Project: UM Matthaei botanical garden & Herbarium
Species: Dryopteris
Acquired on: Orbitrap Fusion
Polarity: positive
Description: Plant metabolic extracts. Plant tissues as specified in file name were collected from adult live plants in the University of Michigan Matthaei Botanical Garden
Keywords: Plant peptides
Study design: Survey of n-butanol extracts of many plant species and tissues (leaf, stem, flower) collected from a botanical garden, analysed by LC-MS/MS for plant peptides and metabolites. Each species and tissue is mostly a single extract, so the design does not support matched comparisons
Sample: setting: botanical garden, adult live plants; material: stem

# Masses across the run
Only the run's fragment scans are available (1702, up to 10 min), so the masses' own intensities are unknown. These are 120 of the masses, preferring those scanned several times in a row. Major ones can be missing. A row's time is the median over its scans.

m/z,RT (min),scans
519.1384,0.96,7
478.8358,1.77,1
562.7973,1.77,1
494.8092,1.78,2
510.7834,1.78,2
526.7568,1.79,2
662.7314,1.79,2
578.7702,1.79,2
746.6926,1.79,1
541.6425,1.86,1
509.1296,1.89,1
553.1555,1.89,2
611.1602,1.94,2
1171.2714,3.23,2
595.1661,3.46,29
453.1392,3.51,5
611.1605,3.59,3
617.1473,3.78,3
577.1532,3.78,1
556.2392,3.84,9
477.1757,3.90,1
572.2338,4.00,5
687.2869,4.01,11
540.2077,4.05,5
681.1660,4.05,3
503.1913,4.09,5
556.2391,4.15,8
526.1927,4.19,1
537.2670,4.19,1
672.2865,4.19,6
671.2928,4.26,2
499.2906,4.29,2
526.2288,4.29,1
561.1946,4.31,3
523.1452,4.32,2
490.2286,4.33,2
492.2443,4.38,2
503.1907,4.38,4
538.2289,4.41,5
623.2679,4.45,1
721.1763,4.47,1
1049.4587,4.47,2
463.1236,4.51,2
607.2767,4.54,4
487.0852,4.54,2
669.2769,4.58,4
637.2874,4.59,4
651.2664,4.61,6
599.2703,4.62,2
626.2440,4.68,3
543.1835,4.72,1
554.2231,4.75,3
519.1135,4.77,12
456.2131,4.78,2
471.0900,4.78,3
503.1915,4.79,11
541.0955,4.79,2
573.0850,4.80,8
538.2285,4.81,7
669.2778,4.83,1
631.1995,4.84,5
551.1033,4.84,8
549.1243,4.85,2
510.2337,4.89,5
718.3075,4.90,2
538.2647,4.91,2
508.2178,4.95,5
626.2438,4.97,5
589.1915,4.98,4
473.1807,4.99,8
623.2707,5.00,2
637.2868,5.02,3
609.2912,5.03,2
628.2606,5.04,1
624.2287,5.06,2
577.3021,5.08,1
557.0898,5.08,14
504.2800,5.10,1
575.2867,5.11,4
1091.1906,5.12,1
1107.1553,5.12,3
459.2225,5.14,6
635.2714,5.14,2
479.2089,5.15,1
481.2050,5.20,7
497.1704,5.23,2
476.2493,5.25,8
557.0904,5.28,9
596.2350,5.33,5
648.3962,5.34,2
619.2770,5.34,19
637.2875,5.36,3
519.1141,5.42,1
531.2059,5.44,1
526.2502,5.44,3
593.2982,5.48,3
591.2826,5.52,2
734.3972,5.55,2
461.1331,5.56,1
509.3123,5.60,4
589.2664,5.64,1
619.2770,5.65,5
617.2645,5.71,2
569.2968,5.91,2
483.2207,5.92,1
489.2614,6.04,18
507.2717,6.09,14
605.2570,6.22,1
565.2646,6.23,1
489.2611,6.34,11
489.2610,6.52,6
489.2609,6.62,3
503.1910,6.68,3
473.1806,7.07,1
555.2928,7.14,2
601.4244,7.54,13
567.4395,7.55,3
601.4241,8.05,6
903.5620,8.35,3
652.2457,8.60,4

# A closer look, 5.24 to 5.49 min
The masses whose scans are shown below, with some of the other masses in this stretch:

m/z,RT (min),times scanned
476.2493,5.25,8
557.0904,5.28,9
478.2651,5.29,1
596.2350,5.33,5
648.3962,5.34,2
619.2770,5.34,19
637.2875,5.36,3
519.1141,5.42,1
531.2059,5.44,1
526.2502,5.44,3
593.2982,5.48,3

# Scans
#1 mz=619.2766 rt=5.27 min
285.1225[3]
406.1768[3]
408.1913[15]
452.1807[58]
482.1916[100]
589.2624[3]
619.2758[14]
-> Likely formula C33H38N4O8 ([M+H]+, ion C33H39N4O8+).
Peaks:
408.1913: C23H26N3O4+
452.1807: C24H26N3O6+
482.1916: C25H28N3O7+
619.2758: C33H39N4O8+ (precursor)

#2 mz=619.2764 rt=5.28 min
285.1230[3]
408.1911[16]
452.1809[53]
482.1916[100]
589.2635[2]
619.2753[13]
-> Likely formula C33H38N4O8 ([M+H]+, ion C33H39N4O8+).
Peaks:
408.1911: C23H26N3O4+
452.1809: C24H26N3O6+
482.1916: C25H28N3O7+
619.2753: C33H39N4O8+ (precursor)

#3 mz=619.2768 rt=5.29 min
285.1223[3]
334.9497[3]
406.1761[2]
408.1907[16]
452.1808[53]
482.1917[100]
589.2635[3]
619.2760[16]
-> Likely formula C33H38N4O8 ([M+H]+, ion C33H39N4O8+).
Peaks:
408.1907: C23H26N3O4+
452.1808: C24H26N3O6+
482.1917: C25H28N3O7+
619.2760: C33H39N4O8+ (precursor)

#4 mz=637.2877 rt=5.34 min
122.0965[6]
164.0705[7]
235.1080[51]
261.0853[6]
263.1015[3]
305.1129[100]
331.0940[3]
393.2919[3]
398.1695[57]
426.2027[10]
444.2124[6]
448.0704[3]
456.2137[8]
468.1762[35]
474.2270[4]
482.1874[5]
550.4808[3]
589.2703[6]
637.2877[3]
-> Best ion formula, uncertain: C32H45O13+. A better scan would help confirm this. Some main peaks are unassigned, so the spectrum may be mixed.

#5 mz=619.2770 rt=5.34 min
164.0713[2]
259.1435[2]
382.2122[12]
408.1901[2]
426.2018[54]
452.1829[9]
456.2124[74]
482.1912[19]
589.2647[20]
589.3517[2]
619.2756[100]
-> Best ion formula, uncertain: C33H39N4O8+. A better scan would help confirm this.
Peaks:
382.2122: C22H28N3O3+
426.2018: C23H28N3O5+
452.1829: C24H26N3O6+
456.2124: C24H30N3O6+
482.1912: C25H28N3O7+
589.2647: C32H37N4O7+ loss of CH2O
619.2756: C33H39N4O8+ (precursor)

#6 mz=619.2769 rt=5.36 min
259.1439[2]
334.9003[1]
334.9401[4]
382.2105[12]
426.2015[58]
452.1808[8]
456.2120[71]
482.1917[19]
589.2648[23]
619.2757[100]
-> Best ion formula, uncertain: C33H39N4O8+. A better scan would help confirm this.
Peaks:
382.2105: C19H30N2O6+•
426.2015: C23H28N3O5+
452.1808: C24H26N3O6+
456.2120: C24H30N3O6+
482.1917: C25H28N3O7+
589.2648: C32H37N4O7+ loss of CH2O
619.2757: C33H39N4O8+ (precursor)

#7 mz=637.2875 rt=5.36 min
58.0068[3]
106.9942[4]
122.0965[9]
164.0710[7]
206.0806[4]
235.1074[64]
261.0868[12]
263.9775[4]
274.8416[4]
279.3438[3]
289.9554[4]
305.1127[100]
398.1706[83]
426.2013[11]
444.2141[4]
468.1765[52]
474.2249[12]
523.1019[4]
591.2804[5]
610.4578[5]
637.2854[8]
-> Best ion formula, uncertain: C32H45O13+. A better scan would help confirm this. Some main peaks are unassigned, so the spectrum may be mixed.

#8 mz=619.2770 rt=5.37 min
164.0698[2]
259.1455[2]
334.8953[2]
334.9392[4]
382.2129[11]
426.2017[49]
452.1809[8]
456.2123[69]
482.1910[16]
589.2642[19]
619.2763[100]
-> Best ion formula, uncertain: C33H39N4O8+. A better scan would help confirm this.
Peaks:
382.2129: C22H28N3O3+
426.2017: C23H28N3O5+
452.1809: C24H26N3O6+
456.2123: C24H30N3O6+
482.1910: C25H28N3O7+
589.2642: C32H37N4O7+ loss of CH2O
619.2763: C33H39N4O8+ (precursor)

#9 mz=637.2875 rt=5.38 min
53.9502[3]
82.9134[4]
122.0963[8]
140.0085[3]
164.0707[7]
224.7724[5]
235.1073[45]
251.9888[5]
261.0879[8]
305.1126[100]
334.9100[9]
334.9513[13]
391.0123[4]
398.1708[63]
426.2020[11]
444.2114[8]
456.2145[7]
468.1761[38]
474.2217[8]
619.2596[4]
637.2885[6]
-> Best ion formula, uncertain: C32H45O13+. A better scan would help confirm this. Some main peaks are unassigned, so the spectrum may be mixed.

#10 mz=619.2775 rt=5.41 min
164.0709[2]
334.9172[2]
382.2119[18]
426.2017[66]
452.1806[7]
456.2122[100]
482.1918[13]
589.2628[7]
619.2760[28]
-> Best ion formula, uncertain: C33H39N4O8+. A better scan would help confirm this.
Peaks:
382.2119: C22H28N3O3+
426.2017: C23H28N3O5+
452.1806: C24H26N3O6+
456.2122: C24H30N3O6+
482.1918: C25H28N3O7+
619.2760: C33H39N4O8+ (precursor)

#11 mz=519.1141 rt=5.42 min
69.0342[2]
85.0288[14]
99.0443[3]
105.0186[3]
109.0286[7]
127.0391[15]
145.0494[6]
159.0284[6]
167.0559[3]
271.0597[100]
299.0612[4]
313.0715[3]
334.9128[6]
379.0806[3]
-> Likely formula C24H22O13 ([M+H]+, ion C24H23O13+).
Peaks:
85.0288: C4H5O2+
109.0286: C6H5O2+
127.0391: C6H7O3+
145.0494: C6H9O4+
159.0284: C6H7O5+
271.0597: C15H11O5+

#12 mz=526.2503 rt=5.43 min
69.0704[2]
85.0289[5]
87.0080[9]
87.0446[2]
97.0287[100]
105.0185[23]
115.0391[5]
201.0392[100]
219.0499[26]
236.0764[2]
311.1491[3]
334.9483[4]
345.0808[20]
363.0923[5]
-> Likely formula C22H36O13 ([M+NH4]+, ion C22H40NO13+).
Peaks:
85.0289: C4H5O2+
87.0080: C3H3O3+
97.0287: C5H5O2+
105.0185: C3H5O4+
115.0391: C5H7O3+
201.0392: C8H9O6+
219.0499: C8H11O7+

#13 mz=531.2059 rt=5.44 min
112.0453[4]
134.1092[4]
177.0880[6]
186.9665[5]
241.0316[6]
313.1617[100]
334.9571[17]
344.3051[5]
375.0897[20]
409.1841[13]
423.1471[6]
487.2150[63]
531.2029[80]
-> Appears at about the same time as scan 12, and together they fit one molecule, C22H36O13, as [M+NH4]+ there and [M+Na]+ here. The ion is then C22H36NaO13+.
Peaks:
177.0880: C9H14NaO2+
241.0316: C8H10NaO7+
313.1617: C14H26NaO6+
375.0897: C13H20NaO11+
423.1471: C15H28NaO12+
487.2150: C21H36NaO11+ loss of CO2
531.2029: C22H36NaO13+ (precursor)

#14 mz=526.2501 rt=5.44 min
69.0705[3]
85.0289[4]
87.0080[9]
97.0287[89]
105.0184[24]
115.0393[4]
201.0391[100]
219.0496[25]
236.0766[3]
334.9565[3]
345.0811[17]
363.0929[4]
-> Likely formula C22H36O13 ([M+NH4]+, ion C22H40NO13+).
Peaks:
85.0289: C4H5O2+
87.0080: C3H3O3+
97.0287: C5H5O2+
105.0184: C3H5O4+
201.0391: C8H9O6+
219.0496: C8H11O7+

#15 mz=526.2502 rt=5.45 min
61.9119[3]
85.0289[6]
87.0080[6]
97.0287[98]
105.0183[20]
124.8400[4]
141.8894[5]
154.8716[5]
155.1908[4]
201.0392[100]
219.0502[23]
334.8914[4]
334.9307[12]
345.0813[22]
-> Likely formula C22H36O13 ([M+NH4]+, ion C22H40NO13+).
Peaks:
85.0289: C4H5O2+
87.0080: C3H3O3+
97.0287: C5H5O2+
105.0183: C3H5O4+
201.0392: C8H9O6+
219.0502: C8H11O7+

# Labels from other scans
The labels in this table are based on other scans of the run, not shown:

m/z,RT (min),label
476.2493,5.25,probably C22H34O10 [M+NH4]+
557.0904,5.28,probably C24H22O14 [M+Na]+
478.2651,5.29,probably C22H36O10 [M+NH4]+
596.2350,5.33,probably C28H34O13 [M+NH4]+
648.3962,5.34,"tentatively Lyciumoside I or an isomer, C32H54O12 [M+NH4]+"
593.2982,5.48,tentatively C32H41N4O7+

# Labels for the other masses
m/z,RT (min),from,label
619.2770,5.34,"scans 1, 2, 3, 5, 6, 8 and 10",probably C33H38N4O8 [M+H]+
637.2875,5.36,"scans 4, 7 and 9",tentatively C32H45O13+ (the spectrum may be mixed)
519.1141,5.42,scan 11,probably C24H22O13 [M+H]+
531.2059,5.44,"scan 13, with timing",probably [M+Na]+ of the molecule that gives 526.2502 (C22H36O13)
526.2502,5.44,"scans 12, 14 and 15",probably C22H36O13 [M+NH4]+

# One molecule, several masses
- At 5.44 min, 2 masses probably come from one molecule, C22H36O13: 526.2502 [M+NH4]+ and 531.2059 [M+Na]+.